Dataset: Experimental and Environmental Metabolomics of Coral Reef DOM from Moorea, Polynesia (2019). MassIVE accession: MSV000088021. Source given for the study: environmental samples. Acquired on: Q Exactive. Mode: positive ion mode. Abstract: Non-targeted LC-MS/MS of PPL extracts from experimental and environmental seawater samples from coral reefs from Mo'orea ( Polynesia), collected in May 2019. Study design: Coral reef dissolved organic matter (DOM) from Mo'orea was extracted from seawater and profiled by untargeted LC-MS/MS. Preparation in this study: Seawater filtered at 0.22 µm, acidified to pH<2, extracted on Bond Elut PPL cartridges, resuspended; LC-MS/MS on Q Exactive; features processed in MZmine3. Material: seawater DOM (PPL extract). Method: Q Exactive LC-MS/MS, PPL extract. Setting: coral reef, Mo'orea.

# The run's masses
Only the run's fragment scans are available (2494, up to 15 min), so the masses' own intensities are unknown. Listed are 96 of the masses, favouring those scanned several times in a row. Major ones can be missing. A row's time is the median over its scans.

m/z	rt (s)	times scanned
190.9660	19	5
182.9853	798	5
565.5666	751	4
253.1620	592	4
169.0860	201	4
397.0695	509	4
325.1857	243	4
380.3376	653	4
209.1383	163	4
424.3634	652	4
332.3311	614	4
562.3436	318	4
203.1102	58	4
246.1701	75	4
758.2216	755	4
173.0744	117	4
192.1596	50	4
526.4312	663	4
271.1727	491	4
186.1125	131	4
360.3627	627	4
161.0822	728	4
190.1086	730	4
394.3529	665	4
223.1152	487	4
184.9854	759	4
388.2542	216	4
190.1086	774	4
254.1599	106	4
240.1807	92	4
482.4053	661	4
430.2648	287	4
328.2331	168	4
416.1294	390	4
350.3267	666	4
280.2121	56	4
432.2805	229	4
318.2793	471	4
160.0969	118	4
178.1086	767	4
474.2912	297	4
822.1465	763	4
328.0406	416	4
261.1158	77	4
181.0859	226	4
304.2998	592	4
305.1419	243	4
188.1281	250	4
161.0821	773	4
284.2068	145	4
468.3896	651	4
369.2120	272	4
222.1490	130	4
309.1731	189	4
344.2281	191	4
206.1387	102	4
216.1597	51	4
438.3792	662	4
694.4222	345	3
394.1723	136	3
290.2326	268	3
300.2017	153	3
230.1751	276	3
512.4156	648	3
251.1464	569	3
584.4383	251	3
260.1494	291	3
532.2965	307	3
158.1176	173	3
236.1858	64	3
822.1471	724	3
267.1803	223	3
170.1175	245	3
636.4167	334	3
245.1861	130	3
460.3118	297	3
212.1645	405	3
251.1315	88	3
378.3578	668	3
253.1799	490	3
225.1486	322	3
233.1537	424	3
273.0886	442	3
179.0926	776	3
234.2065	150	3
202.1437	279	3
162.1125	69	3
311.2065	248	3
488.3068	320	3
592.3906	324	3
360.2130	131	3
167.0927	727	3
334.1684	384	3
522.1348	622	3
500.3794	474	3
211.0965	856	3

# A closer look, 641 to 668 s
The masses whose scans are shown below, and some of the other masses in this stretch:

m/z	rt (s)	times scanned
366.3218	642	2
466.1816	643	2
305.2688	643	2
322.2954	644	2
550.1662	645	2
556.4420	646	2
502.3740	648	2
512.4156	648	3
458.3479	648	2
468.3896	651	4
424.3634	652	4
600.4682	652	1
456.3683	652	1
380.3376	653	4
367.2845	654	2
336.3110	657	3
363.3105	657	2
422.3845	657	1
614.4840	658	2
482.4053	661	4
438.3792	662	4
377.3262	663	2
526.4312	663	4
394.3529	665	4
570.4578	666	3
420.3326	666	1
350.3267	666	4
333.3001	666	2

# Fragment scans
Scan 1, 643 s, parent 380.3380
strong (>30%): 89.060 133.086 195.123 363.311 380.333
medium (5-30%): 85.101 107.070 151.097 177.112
Neutral losses: NH3 to 363.311. Low-mass fragments fit 151.097 C6H15O4+, 133.086 C6H13O3+, 107.070 C4H11O3+, 89.060 C4H9O2+, 85.101 C6H13+. Commonly read as 133.086 (polyethylene glycol unit), 89.060 (polyethylene glycol unit), though other structures fit. No confident formula. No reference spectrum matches.

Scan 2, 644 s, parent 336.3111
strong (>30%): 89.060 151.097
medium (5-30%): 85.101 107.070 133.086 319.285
Likely Triethylene Glycol Monododecyl Ether, CCCCCCCCCCCCOCCOCCOCCO or a close isomer (C18H38O4, [M+NH4]+). Likely class: Organooxygen compounds.
Assigned peaks:
  m/z 85.101 C6H13+
  m/z 107.070 C4H11O3+
  m/z 151.097 C6H15O4+
  m/z 319.285 C18H39O4+ (NH3 lost)

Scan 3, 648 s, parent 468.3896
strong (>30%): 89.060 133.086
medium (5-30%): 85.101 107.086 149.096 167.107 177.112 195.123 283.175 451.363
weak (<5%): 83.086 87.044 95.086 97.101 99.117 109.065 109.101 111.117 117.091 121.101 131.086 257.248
C24H54NO7+; most likely C24H50O7 as [M+NH4]+. No structure assigned. Likely class: Organooxygen compounds.
Assigned peaks:
  m/z 85.101 C6H13+
  m/z 97.101 C7H13+
  m/z 107.086 C8H11+
  m/z 131.086 C10H11+
  m/z 149.096 C10H13O+
  m/z 167.107 C10H15O2+
  m/z 195.123 C8H19O5+
  m/z 283.175 C12H27O7+
  m/z 451.363 C24H51O7+ (NH3 lost)
Chance of each structure for C24H50O7 [M+NH4]+:
  0.38 Hexaethylene glycol monododecyl ether, CCCCCCCCCCCCOCCOCCOCCOCCOCCOCCO
  0.05 CCCCCCCCCCC(C)OCCOCCOCCOCCOCCOCCO (in silico)
  0.57 something else

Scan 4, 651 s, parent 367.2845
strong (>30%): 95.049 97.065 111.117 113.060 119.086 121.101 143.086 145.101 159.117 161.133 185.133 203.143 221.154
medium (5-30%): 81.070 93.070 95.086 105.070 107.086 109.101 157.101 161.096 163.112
Ion formula C22H39O4+; adduct and structure open.
Assigned peaks:
  m/z 81.070 C6H9+
  m/z 93.070 C7H9+
  m/z 95.049 C6H7O+
  m/z 95.086 C7H11+
  m/z 97.065 C6H9O+
  m/z 105.070 C8H9+
  m/z 107.086 C8H11+
  m/z 109.101 C8H13+
  m/z 111.117 C8H15+
  m/z 113.060 C6H9O2+
  m/z 119.086 C9H11+
  m/z 121.101 C9H13+
  m/z 143.086 C11H11+
  m/z 145.101 C11H13+
  m/z 157.101 C12H13+
  m/z 159.117 C12H15+
  m/z 161.096 C11H13O+
  m/z 161.133 C12H17+
  m/z 163.112 C11H15O+
  m/z 185.133 C14H17+
  m/z 221.154 C14H21O2+

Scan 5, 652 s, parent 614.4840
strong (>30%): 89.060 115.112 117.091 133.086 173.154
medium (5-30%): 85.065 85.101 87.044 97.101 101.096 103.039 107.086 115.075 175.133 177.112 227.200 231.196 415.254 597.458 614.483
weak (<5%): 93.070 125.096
C31H68NO10+; most likely C31H64O10 as [M+NH4]+. No structure assigned. Likely class: Organooxygen compounds.
Assigned peaks:
  m/z 85.065 C5H9O+
  m/z 85.101 C6H13+
  m/z 87.044 C4H7O2+
  m/z 89.060 C4H9O2+
  m/z 93.070 C7H9+
  m/z 97.101 C7H13+
  m/z 101.096 C6H13O+
  m/z 103.039 C4H7O3+
  m/z 107.086 C8H11+
  m/z 115.075 C6H11O2+
  m/z 115.112 C7H15O+
  m/z 117.091 C6H13O2+
  m/z 125.096 C8H13O+
  m/z 133.086 C6H13O3+
  m/z 173.154 C10H21O2+
  m/z 175.133 C9H19O3+
  m/z 177.112 C8H17O4+
  m/z 227.200 C14H27O2+
  m/z 231.196 C13H27O3+
  m/z 415.254 C18H39O10+
  m/z 597.458 C31H65O10+ (NH3 lost)
  m/z 614.483 precursor
Chance of each structure for C31H64O10 [M+NH4]+:
  0.43 CCCCOCC(C)OCC(C)OCC(C)OCC(C)OCC(C)OCC(C)OCC(C)OCC(C)OCC(C)O
  0.14 CCCCOC(C)COC(C)COC(C)COC(C)COC(C)COC(C)COC(C)COC(C)COC(C)CO
  0.43 something else

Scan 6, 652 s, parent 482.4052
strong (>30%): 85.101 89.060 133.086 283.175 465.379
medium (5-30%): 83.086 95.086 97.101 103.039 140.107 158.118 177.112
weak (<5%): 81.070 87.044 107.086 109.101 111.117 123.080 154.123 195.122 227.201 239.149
Ion formula C25H56NO7+; adduct and structure open. Likely class: Organooxygen compounds.
Assigned peaks:
  m/z 83.086 C6H11+
  m/z 85.101 C6H13+
  m/z 87.044 C4H7O2+
  m/z 95.086 C7H11+
  m/z 97.101 C7H13+
  m/z 103.039 C4H7O3+
  m/z 123.080 C8H11O+
  m/z 158.118 C8H16NO2+
  m/z 227.201 C14H27O2+
  m/z 239.149 C10H23O6+
  m/z 283.175 C12H27O7+
  m/z 465.379 C25H53O7+ (NH3 lost)

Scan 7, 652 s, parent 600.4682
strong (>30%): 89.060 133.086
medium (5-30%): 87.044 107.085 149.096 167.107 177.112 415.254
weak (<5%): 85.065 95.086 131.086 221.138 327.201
Likely Polidocanol, CCCCCCCCCCCCOCCOCCOCCOCCOCCOCCOCCOCCOCCO or a close isomer (C30H62O10, [M+NH4]+). Likely class: Organooxygen compounds.
Assigned peaks:
  m/z 87.044 C4H7O2+
  m/z 89.060 C4H9O2+
  m/z 107.085 C8H11+
  m/z 131.086 C10H11+
  m/z 133.086 C6H13O3+
  m/z 149.096 C10H13O+
  m/z 167.107 C10H15O2+
  m/z 177.112 C8H17O4+
  m/z 415.254 C18H39O10+

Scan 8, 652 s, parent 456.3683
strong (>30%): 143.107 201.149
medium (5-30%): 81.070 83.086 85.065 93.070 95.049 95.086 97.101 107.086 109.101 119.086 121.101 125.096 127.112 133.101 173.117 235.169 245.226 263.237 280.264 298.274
Ion formula probably C26H50NO5+.
Assigned peaks:
  m/z 81.070 C6H9+
  m/z 83.086 C6H11+
  m/z 85.065 C5H9O+
  m/z 93.070 C7H9+
  m/z 95.049 C6H7O+
  m/z 95.086 C7H11+
  m/z 97.101 C7H13+
  m/z 107.086 C8H11+
  m/z 109.101 C8H13+
  m/z 119.086 C9H11+
  m/z 121.101 C9H13+
  m/z 125.096 C8H13O+
  m/z 127.112 C8H15O+
  m/z 133.101 C10H13+
  m/z 143.107 C8H15O2+
  m/z 173.117 C9H17O3+
  m/z 201.149 C11H21O3+
  m/z 235.169 C15H23O2+
  m/z 245.226 C18H29+
  m/z 263.237 C18H31O+
  m/z 280.264 C18H34NO+
  m/z 298.274 C18H36NO2+

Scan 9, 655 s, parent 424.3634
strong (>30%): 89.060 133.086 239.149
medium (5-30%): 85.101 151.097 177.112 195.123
Likely Laureth-5, CCCCCCCCCCCCOCCOCCOCCOCCOCCO or a close isomer (C22H46O6, [M+NH4]+). Likely class: Organooxygen compounds.
Assigned peaks:
  m/z 85.101 C6H13+
  m/z 151.097 C6H15O4+
  m/z 195.123 C8H19O5+
  m/z 239.149 C10H23O6+

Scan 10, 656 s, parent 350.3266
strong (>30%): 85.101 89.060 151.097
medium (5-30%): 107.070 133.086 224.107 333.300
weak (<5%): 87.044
[M+NH4]+ of C19H40O4; a weak lead is 2-[2-(2-tridecoxyethoxy)ethoxy]ethanol, CCCCCCCCCCCCCOCCOCCOCCO or something close to it. Likely class: Organooxygen compounds.
Assigned peaks:
  m/z 85.101 C6H13+
  m/z 107.070 C4H11O3+
  m/z 151.097 C6H15O4+
  m/z 333.300 C19H41O4+ (NH3 lost)

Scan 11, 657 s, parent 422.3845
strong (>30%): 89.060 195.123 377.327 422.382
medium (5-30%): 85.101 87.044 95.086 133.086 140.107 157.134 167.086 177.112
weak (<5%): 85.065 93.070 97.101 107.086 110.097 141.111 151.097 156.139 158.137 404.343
Neutral losses: C2H7N to 377.327. Low-mass fragments fit 157.134 C8H17N2O+, 156.139 C9H18NO+, 140.107 C8H14NO+, 133.086 C6H13O3+, 110.097 C7H12N+, 107.086 C8H11+, 97.101 C7H13+, 95.086 C7H11+, 93.070 C7H9+, 89.060 C4H9O2+, 87.044 C4H7O2+, 85.101 C6H13+, 85.065 C5H9O+. Commonly read as 133.086 (polyethylene glycol unit), 89.060 (polyethylene glycol unit), though other structures fit. No confident formula. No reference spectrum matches.

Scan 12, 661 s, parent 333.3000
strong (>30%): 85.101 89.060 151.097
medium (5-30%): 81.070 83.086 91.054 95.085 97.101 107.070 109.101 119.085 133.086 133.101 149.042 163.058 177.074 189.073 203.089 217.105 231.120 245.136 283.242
Appears at about the same time as scan 10, and the two masses fit one molecule, C19H40O4, as [M+NH4]+ there and [M+H]+ here. [M+H]+ of C19H40O4; a weak lead is 2-[2-(2-tridecoxyethoxy)ethoxy]ethanol, CCCCCCCCCCCCCOCCOCCOCCO or something close to it. Likely class: Organooxygen compounds.
Assigned peaks:
  m/z 81.070 C6H9+
  m/z 83.086 C6H11+
  m/z 85.101 C6H13+
  m/z 91.054 C7H7+
  m/z 95.085 C7H11+
  m/z 97.101 C7H13+
  m/z 107.070 C4H11O3+
  m/z 109.101 C8H13+
  m/z 119.085 C9H11+
  m/z 133.101 C10H13+
  m/z 151.097 C6H15O4+
Chance of each structure for C19H40O4 [M+H]+:
  0.18 2-[2-(2-tridecoxyethoxy)ethoxy]ethanol, CCCCCCCCCCCCCOCCOCCOCCO
  0.82 something else

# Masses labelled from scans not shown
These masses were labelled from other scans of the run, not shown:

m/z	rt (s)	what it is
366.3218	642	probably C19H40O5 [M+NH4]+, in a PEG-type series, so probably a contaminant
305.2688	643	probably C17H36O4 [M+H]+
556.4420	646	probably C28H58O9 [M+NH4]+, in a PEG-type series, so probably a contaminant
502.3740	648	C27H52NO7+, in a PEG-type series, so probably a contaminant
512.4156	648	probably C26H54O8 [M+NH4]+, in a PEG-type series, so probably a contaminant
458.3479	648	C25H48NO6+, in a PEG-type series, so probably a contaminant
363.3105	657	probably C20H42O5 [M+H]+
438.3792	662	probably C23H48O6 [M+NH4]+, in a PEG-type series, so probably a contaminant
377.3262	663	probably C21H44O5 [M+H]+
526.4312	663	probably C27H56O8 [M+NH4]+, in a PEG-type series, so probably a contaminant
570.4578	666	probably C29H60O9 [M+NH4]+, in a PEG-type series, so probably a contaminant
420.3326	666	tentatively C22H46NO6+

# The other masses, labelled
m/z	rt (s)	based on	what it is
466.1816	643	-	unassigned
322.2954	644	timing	probably [M+NH4]+ of the molecule that gives 305.2688 (C17H36O4)
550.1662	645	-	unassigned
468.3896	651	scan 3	probably C24H50O7 [M+NH4]+, in a PEG-type series, so probably a contaminant
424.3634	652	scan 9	likely Laureth-5 or an isomer, C22H46O6 [M+NH4]+, usually a lab contaminant
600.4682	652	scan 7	likely Polidocanol or an isomer, C30H62O10 [M+NH4]+, usually a lab contaminant
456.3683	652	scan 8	tentatively C26H50NO5+
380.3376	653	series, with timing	probably [M+NH4]+ of the molecule that gives 363.3105 (C20H42O5)
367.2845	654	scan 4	C22H39O4+
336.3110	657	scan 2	likely Triethylene Glycol Monododecyl Ether or an isomer, C18H38O4 [M+NH4]+, usually a lab contaminant
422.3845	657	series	likely an ethoxylated polymer, in a series 44.026 Da apart in neutral mass
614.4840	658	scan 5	probably C31H64O10 [M+NH4]+
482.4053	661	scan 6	C25H56NO7+, in a PEG-type series, so probably a contaminant
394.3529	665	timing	probably [M+NH4]+ of the molecule that gives 377.3262 (C21H44O5)
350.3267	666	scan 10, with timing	probably [M+NH4]+ of the molecule that gives 333.3001 (tentatively 2-[2-(2-tridecoxyethoxy)ethoxy]ethanol or an isomer), usually a lab contaminant
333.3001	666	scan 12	tentatively 2-[2-(2-tridecoxyethoxy)ethoxy]ethanol or an isomer, C19H40O4 [M+H]+, usually a lab contaminant

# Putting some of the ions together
- At 643 s, 2 masses probably come from one molecule, C17H36O4: 305.2688 [M+H]+ and 322.2954 [M+NH4]+.
- At 657 s, 2 masses probably come from one molecule, C20H42O5: 363.3105 [M+H]+ and 380.3376 [M+NH4]+.
- At 663 s, 2 masses probably come from one molecule, C21H44O5: 377.3262 [M+H]+ and 394.3529 [M+NH4]+.
- At 666 s, 2 masses probably come from one molecule, tentatively 2-[2-(2-tridecoxyethoxy)ethoxy]ethanol or an isomer (C19H40O4), usually a lab contaminant: 333.3001 [M+H]+ and 350.3267 [M+NH4]+.